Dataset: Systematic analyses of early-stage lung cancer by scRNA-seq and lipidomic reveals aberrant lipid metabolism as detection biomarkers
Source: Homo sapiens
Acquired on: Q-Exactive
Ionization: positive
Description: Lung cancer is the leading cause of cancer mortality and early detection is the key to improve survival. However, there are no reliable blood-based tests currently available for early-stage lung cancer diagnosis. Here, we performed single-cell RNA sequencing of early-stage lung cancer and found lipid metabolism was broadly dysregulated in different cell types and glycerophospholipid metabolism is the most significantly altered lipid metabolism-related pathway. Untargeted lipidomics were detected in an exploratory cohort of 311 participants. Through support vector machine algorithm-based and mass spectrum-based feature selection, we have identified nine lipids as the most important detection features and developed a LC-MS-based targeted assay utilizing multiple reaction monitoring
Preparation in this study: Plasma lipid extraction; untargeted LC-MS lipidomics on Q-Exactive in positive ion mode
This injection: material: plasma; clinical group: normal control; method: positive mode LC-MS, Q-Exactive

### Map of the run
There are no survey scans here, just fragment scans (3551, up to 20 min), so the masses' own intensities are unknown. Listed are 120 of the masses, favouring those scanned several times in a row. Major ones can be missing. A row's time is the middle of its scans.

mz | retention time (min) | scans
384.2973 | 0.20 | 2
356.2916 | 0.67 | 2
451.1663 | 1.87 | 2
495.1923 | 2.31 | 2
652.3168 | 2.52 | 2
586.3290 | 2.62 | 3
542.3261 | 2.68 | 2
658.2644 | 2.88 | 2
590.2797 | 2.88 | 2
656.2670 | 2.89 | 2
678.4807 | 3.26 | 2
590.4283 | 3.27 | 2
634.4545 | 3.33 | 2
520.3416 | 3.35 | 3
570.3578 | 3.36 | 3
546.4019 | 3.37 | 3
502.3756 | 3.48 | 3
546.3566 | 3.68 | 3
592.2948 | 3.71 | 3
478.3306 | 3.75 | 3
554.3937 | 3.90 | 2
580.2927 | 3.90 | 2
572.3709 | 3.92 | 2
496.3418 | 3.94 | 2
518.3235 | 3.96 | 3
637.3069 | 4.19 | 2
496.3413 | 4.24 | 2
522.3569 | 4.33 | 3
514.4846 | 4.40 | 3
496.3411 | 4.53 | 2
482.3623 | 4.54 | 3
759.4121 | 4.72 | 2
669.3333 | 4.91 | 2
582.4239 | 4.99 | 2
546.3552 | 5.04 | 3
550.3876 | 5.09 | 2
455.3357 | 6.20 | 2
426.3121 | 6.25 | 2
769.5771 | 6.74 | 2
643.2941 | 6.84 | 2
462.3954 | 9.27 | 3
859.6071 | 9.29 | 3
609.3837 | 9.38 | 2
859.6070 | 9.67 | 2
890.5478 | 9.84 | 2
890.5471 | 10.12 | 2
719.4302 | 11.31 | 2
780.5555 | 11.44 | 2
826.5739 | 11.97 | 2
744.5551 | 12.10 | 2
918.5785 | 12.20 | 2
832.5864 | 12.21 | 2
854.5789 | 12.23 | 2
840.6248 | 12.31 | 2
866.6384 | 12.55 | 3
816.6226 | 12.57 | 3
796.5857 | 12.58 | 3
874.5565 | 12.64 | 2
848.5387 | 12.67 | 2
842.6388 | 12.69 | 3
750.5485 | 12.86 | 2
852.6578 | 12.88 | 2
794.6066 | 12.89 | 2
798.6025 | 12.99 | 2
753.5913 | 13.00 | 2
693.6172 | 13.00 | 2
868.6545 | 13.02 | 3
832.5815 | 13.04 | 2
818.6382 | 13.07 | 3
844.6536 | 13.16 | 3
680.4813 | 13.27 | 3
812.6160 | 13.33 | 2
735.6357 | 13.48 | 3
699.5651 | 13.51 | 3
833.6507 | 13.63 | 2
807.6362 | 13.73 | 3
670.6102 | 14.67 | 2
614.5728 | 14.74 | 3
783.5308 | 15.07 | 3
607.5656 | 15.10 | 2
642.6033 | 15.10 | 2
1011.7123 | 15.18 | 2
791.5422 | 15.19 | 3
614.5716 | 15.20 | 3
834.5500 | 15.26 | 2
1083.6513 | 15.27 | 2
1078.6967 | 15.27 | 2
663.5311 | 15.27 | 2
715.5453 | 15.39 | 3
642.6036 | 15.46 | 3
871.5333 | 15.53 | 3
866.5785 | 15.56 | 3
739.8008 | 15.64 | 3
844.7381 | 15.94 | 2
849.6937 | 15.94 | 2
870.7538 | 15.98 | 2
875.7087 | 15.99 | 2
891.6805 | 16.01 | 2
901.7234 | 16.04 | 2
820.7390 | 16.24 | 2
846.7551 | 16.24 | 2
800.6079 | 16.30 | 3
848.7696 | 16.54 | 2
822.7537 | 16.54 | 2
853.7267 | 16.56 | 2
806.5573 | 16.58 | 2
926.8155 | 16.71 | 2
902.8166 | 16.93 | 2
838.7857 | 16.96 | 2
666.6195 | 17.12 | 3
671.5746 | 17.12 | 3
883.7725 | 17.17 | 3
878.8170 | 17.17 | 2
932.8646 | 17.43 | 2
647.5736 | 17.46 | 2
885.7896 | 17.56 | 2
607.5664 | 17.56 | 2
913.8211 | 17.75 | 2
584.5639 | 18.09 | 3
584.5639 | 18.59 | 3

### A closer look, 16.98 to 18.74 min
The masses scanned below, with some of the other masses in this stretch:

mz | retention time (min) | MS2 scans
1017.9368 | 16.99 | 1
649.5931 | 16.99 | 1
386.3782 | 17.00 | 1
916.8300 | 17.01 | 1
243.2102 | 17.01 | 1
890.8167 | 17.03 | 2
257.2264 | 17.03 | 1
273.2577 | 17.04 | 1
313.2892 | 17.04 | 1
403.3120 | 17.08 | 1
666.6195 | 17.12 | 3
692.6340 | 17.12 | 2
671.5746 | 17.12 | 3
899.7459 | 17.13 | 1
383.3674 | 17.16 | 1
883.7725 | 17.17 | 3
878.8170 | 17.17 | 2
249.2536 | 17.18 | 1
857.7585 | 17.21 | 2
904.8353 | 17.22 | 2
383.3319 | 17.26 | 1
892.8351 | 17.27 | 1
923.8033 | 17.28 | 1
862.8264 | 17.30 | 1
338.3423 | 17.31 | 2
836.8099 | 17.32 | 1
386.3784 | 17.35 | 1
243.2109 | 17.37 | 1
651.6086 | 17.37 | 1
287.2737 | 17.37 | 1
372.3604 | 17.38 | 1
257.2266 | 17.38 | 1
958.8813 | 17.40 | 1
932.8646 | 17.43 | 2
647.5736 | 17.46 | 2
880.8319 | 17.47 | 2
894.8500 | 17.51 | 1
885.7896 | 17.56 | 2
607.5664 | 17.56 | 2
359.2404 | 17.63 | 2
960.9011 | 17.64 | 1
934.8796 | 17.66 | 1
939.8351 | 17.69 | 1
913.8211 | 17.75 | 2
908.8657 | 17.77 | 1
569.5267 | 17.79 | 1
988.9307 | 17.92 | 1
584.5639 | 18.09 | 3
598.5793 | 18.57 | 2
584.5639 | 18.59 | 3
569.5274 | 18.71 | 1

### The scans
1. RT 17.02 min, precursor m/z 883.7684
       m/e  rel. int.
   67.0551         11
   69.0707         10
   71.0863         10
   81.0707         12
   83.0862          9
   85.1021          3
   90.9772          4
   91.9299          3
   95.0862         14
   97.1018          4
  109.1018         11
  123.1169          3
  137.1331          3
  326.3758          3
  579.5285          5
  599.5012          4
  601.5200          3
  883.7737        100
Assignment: Ion C55H104NaO6+, likely [M+Na]+ of C55H104O6; structure open. Estimated probability 0.84.
Peak assignments: 67.0551 = C5H7+; 69.0707 = C5H9+; 71.0863 = C5H11+; 81.0707 = C6H9+; 83.0862 = C6H11+; 85.1021 = C6H13+; 95.0862 = C7H11+; 97.1018 = C7H13+; 109.1018 = C8H13+; 123.1169 = C9H15+; 137.1331 = C10H17+; 599.5012 = C37H68NaO4+; 883.7737 = precursor

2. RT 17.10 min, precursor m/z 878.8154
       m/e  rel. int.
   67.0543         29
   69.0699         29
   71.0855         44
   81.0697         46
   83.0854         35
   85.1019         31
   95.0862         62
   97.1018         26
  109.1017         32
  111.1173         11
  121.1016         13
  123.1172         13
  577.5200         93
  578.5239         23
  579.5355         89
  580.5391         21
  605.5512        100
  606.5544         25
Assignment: Appears at about the same time as scan 1, and together they fit one molecule, C55H104O6, as [M+Na]+ there and [M+NH4]+ here. triacylglycerol; TG 52:1; C55H104O6; [M+NH4]+.
Peak assignments: 67.0543 = C5H7+; 69.0699 = C5H9+; 71.0855 = C5H11+; 81.0697 = C6H9+; 83.0854 = C6H11+; 85.1019 = C6H13+; 95.0862 = C7H11+; 97.1018 = C7H13+; 109.1017 = C8H13+; 111.1173 = C8H15+; 121.1016 = C9H13+; 123.1172 = C9H15+; 577.5200 = C37H69O4+; 579.5355 = C37H71O4+; 605.5512 = C39H73O4+

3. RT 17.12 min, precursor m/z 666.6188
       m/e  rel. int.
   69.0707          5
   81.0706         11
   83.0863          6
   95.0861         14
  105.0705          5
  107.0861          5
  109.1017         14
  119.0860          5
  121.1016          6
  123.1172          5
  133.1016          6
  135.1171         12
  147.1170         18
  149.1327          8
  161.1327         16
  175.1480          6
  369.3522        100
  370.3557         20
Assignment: [M+NH4]+ of CE 18:2, C45H76O2 (rule-based lipid annotation).
Peak assignments: 69.0707 = C5H9+; 81.0706 = C6H9+; 83.0863 = C6H11+; 95.0861 = C7H11+; 105.0705 = C8H9+; 107.0861 = C8H11+; 109.1017 = C8H13+; 119.0860 = C9H11+; 121.1016 = C9H13+; 123.1172 = C9H15+; 133.1016 = C10H13+; 135.1171 = C10H15+; 147.1170 = C11H15+; 149.1327 = C11H17+; 161.1327 = C12H17+; 175.1480 = C13H19+; 369.3522 = C27H45+

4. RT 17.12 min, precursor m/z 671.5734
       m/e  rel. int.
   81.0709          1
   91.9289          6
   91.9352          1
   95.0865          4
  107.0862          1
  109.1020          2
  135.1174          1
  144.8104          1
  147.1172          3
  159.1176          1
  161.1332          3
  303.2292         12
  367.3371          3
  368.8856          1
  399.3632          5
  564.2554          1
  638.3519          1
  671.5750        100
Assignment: Comes out with scan 3, and together they fit one molecule, C45H76O2, as [M+NH4]+ there and [M+Na]+ here. That would make the ion C45H76NaO2+.
Peak assignments: 81.0709 = C6H9+; 95.0865 = C7H11+; 107.0862 = C8H11+; 109.1020 = C8H13+; 135.1174 = C10H15+; 147.1172 = C11H15+; 159.1176 = C12H15+; 161.1332 = C12H17+; 303.2292 = C18H32NaO2+; 671.5750 = precursor

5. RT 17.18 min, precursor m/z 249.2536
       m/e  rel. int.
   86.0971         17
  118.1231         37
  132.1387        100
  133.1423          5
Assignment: Low-mass fragments fit 132.1387 C7H18NO+, 118.1231 C6H16NO+. No confident formula. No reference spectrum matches.

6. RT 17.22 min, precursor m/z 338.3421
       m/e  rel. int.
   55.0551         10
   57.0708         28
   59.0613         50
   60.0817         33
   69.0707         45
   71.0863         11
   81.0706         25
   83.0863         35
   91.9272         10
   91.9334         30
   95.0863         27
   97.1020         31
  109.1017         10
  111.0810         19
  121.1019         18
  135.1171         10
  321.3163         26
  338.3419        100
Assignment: Ion C22H44NO+, likely [M+H]+ of C22H43NO; structure open. Estimated probability 0.80.
Peak assignments: 55.0551 = C4H7+; 57.0708 = C4H9+; 60.0817 = C3H10N+; 69.0707 = C5H9+; 71.0863 = C5H11+; 81.0706 = C6H9+; 83.0863 = C6H11+; 95.0863 = C7H11+; 97.1020 = C7H13+; 109.1017 = C8H13+; 111.0810 = C7H11O+; 121.1019 = C9H13+; 135.1171 = C10H15+; 321.3163 = C22H41O+ loss of NH3; 338.3419 = precursor

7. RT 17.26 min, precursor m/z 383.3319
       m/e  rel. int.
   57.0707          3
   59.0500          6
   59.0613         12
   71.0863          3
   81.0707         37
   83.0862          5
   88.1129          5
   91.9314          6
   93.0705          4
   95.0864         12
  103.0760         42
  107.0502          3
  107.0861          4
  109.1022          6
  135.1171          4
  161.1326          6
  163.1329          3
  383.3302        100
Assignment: Best ion formula, uncertain: C27H43O+. This scan alone may not settle the call. Estimated probability 0.82.
Peak assignments: 57.0707 = C4H9+; 59.0500 = C3H7O+; 71.0863 = C5H11+; 81.0707 = C6H9+; 83.0862 = C6H11+; 93.0705 = C7H9+; 95.0864 = C7H11+; 107.0502 = C7H7O+; 107.0861 = C8H11+; 109.1022 = C8H13+; 135.1171 = C10H15+; 161.1326 = C12H17+; 383.3302 = precursor

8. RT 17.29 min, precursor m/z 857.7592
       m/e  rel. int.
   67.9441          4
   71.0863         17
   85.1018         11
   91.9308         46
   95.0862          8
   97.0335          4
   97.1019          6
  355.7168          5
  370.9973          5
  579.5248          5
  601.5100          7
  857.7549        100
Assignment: The ion is C53H102NaO6+. This scan alone may not settle the call.

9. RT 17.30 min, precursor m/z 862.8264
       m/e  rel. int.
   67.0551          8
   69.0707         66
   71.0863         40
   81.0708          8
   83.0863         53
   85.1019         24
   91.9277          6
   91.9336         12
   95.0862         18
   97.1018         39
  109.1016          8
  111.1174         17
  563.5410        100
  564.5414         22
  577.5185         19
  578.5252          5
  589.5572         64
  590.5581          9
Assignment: The ion is C55H108NO5+. Estimated probability 1.00. Class: Glycerolipids.
Peak assignments: 67.0551 = C5H7+; 69.0707 = C5H9+; 71.0863 = C5H11+; 81.0708 = C6H9+; 83.0863 = C6H11+; 85.1019 = C6H13+; 95.0862 = C7H11+; 97.1018 = C7H13+; 109.1016 = C8H13+; 111.1174 = C8H15+; 563.5410 = C37H71O3+; 577.5185 = C37H69O4+; 589.5572 = C39H73O3+

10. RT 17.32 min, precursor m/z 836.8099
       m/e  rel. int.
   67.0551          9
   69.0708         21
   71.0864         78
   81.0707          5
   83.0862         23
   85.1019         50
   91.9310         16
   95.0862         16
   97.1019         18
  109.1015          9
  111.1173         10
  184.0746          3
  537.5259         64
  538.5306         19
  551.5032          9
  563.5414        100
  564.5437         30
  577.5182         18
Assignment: Ion C53H106NO5+, likely [M+NH4]+ of C53H102O5; structure open. Estimated probability 0.98.
Peak assignments: 67.0551 = C5H7+; 69.0708 = C5H9+; 71.0864 = C5H11+; 81.0707 = C6H9+; 83.0862 = C6H11+; 85.1019 = C6H13+; 95.0862 = C7H11+; 97.1019 = C7H13+; 109.1015 = C8H13+; 111.1173 = C8H15+; 537.5259 = C35H69O3+; 551.5032 = C35H67O4+; 563.5414 = C37H71O3+

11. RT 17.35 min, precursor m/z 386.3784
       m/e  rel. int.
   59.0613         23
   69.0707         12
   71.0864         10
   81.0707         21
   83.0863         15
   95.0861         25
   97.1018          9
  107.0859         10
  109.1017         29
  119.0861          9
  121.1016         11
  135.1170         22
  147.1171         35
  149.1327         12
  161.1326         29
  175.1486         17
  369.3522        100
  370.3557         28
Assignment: The ion is C27H48N+. Estimated probability 1.00.
Peak assignments: 69.0707 = C5H9+; 71.0864 = C5H11+; 81.0707 = C6H9+; 83.0863 = C6H11+; 95.0861 = C7H11+; 97.1018 = C7H13+; 107.0859 = C8H11+; 109.1017 = C8H13+; 119.0861 = C9H11+; 121.1016 = C9H13+; 135.1170 = C10H15+; 147.1171 = C11H15+; 149.1327 = C11H17+; 161.1326 = C12H17+; 175.1486 = C13H19+; 369.3522 = C27H45+ loss of NH3

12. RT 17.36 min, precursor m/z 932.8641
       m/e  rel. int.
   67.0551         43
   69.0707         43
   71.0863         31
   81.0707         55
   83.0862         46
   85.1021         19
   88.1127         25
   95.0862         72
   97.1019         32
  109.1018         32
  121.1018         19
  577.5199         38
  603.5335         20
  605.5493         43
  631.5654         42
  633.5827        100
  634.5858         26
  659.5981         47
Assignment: The ion is C59H114NO6+. Estimated probability 1.00.
Peak assignments: 67.0551 = C5H7+; 69.0707 = C5H9+; 71.0863 = C5H11+; 81.0707 = C6H9+; 83.0862 = C6H11+; 85.1021 = C6H13+; 95.0862 = C7H11+; 97.1019 = C7H13+; 109.1018 = C8H13+; 121.1018 = C9H13+; 577.5199 = C37H69O4+; 631.5654 = C41H75O4+; 633.5827 = C41H77O4+; 659.5981 = C43H79O4+

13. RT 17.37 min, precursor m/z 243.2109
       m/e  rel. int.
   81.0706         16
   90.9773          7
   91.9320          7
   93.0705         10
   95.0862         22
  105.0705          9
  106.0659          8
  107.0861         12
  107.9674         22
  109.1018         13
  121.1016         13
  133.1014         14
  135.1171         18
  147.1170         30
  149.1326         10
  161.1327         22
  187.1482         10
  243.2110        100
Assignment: The ion is C18H27+. Estimated probability 0.93.
Candidates, with the chance of each: CC12CC=C3C4=C(CCCC4)CCC3C1CCC2 as [M+H]+ 26%; CC12CCC3C4CCCC=C4CCC3C1CCC2O as [M+H-H2O]+ 7%; none of these 67%
Peak assignments: 81.0706 = C6H9+ loss of C12H18; 93.0705 = C7H9+ loss of C11H18; 95.0862 = C7H11+ loss of C11H16; 105.0705 = C8H9+ loss of C10H18; 107.0861 = C8H11+ loss of C10H16; 109.1018 = C8H13+ loss of C10H14; 121.1016 = C9H13+ loss of C9H14; 133.1014 = C10H13+ loss of C8H14; 135.1171 = C10H15+ loss of C8H12; 147.1170 = C11H15+ loss of C7H12; 149.1326 = C11H17+ loss of C7H10; 161.1327 = C12H17+ loss of C6H10; 187.1482 = C14H19+ loss of C4H8; 243.2110 = precursor

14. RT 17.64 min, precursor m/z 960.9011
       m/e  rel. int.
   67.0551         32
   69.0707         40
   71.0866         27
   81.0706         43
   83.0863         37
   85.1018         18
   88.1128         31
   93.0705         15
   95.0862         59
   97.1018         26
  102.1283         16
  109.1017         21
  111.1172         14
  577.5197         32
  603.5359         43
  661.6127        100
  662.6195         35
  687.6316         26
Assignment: The ion is C61H118NO6+. Estimated probability 1.00.
Peak assignments: 67.0551 = C5H7+; 69.0707 = C5H9+; 71.0866 = C5H11+; 81.0706 = C6H9+; 83.0863 = C6H11+; 85.1018 = C6H13+; 93.0705 = C7H9+; 95.0862 = C7H11+; 97.1018 = C7H13+; 109.1017 = C8H13+; 111.1172 = C8H15+; 577.5197 = C37H69O4+; 603.5359 = C39H71O4+; 661.6127 = C43H81O4+; 687.6316 = C45H83O4+

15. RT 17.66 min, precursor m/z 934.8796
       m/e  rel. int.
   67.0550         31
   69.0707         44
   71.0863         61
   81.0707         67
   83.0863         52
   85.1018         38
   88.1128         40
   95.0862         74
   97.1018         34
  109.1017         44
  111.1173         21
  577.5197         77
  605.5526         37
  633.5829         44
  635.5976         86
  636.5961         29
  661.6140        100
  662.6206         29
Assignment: The ion is C59H116NO6+. Estimated probability 0.99.
Peak assignments: 67.0550 = C5H7+; 69.0707 = C5H9+; 71.0863 = C5H11+; 81.0707 = C6H9+; 83.0863 = C6H11+; 85.1018 = C6H13+; 95.0862 = C7H11+; 97.1018 = C7H13+; 109.1017 = C8H13+; 111.1173 = C8H15+; 577.5197 = C37H69O4+; 605.5526 = C39H73O4+; 633.5829 = C41H77O4+; 635.5976 = C41H79O4+; 636.5961 = C40H78NO4+; 661.6140 = C43H81O4+

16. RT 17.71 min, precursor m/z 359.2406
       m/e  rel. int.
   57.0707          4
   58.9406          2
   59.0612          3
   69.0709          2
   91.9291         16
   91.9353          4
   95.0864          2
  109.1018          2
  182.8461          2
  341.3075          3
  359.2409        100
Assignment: The ion is C17H36NaO6+. This ion alone may not settle the call.

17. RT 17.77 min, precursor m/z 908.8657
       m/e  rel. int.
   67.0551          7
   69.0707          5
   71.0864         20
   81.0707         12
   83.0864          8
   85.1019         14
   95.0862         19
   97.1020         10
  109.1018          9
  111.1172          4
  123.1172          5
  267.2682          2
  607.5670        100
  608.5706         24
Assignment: triacylglycerol; TG 54:0; C57H110O6; [M+NH4]+.
Peak assignments: 67.0551 = C5H7+; 69.0707 = C5H9+; 71.0864 = C5H11+; 81.0707 = C6H9+; 83.0864 = C6H11+; 85.1019 = C6H13+; 95.0862 = C7H11+; 97.1020 = C7H13+; 109.1018 = C8H13+; 123.1172 = C9H15+; 607.5670 = C39H75O4+

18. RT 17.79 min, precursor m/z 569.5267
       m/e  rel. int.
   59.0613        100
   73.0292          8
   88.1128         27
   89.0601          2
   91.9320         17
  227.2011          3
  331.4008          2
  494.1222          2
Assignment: The ion is C34H69N2O4+. This ion alone may not settle the call. Estimated probability 0.90.
Peak assignments: 59.0613 = C2H7N2+; 73.0292 = C3H5O2+; 88.1128 = C5H14N+

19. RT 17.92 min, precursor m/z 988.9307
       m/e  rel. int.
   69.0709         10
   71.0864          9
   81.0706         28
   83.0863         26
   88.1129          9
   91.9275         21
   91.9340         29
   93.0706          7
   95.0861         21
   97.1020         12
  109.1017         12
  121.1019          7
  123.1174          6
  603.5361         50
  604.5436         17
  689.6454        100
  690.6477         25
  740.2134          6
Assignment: The ion is C63H122NO6+. Estimated probability 0.99.
Peak assignments: 69.0709 = C5H9+; 71.0864 = C5H11+; 81.0706 = C6H9+; 83.0863 = C6H11+; 93.0706 = C7H9+; 95.0861 = C7H11+; 97.1020 = C7H13+; 109.1017 = C8H13+; 121.1019 = C9H13+; 123.1174 = C9H15+; 603.5361 = C39H71O4+; 604.5436 = C39H72O4+•; 689.6454 = C45H85O4+

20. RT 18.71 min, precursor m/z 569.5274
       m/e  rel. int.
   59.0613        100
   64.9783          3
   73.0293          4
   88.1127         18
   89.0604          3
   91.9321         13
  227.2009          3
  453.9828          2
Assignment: The ion is C34H69N2O4+. This ion alone may not settle the call. Estimated probability 0.95.
Peak assignments: 59.0613 = C2H7N2+; 88.1127 = C5H14N+

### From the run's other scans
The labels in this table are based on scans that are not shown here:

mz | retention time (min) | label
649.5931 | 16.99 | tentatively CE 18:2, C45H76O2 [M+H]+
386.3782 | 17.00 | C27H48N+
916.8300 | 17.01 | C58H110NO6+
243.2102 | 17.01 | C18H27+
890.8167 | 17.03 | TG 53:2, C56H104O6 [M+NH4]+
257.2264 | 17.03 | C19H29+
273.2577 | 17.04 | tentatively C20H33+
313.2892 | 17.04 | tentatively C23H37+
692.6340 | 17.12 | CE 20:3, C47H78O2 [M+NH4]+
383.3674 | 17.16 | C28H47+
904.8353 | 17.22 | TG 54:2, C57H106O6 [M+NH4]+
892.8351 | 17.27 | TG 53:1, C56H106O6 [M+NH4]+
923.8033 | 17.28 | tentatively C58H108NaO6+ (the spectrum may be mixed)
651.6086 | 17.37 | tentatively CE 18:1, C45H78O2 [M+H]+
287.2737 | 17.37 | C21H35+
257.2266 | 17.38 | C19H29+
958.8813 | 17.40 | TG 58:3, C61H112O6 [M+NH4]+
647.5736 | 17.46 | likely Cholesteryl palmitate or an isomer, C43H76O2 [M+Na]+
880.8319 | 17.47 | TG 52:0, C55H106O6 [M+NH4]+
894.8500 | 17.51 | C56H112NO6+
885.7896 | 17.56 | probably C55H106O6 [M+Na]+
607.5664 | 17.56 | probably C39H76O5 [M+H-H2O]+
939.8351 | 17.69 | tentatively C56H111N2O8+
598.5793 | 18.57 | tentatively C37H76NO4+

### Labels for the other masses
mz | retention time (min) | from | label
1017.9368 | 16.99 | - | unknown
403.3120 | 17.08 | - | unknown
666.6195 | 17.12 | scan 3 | CE 18:2, C45H76O2 [M+NH4]+
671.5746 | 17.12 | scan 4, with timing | probably [M+Na]+ of the molecule that gives 666.6195 (CE 18:2)
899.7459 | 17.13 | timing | probably [M+K]+ of the molecule that gives 878.8170 (TG 52:1)
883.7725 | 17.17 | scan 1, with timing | probably [M+Na]+ of the molecule that gives 878.8170 (TG 52:1)
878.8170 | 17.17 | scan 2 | TG 52:1, C55H104O6 [M+NH4]+
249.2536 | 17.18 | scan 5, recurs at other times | unknown (perhaps background, or a peak's tail)
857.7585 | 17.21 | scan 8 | probably C53H102NaO6+
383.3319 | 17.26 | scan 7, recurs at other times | tentatively C27H43O+ (perhaps background, or a peak's tail)
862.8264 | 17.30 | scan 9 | C55H108NO5+
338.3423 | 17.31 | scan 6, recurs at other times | probably C22H43NO [M+H]+ (perhaps background, or a peak's tail)
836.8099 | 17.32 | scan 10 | probably C53H102O5 [M+NH4]+
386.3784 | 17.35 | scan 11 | C27H48N+
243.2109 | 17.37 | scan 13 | C18H27+
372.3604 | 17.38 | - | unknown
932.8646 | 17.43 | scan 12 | C59H114NO6+
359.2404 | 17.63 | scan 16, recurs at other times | probably C17H36NaO6+ (perhaps background, or a peak's tail)
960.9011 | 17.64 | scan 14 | C61H118NO6+
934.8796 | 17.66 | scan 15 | C59H116NO6+
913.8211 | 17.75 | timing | probably [M+Na]+ of the molecule that gives 908.8657 (TG 54:0)
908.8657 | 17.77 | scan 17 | TG 54:0, C57H110O6 [M+NH4]+
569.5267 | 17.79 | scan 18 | probably C34H69N2O4+
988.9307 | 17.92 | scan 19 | C63H122NO6+
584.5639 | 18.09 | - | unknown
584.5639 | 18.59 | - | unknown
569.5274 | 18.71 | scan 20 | probably C34H69N2O4+

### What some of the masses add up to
- At 17.12 min, 2 masses probably come from one molecule, CE 18:2 (C45H76O2): 666.6195 [M+NH4]+ and 671.5746 [M+Na]+.
- At 17.17 min, 3 masses probably come from one molecule, TG 52:1 (C55H104O6): 878.8170 [M+NH4]+, 883.7725 [M+Na]+ and 899.7459 [M+K]+.
- At 17.77 min, 2 masses probably come from one molecule, TG 54:0 (C57H110O6): 908.8657 [M+NH4]+ and 913.8211 [M+Na]+.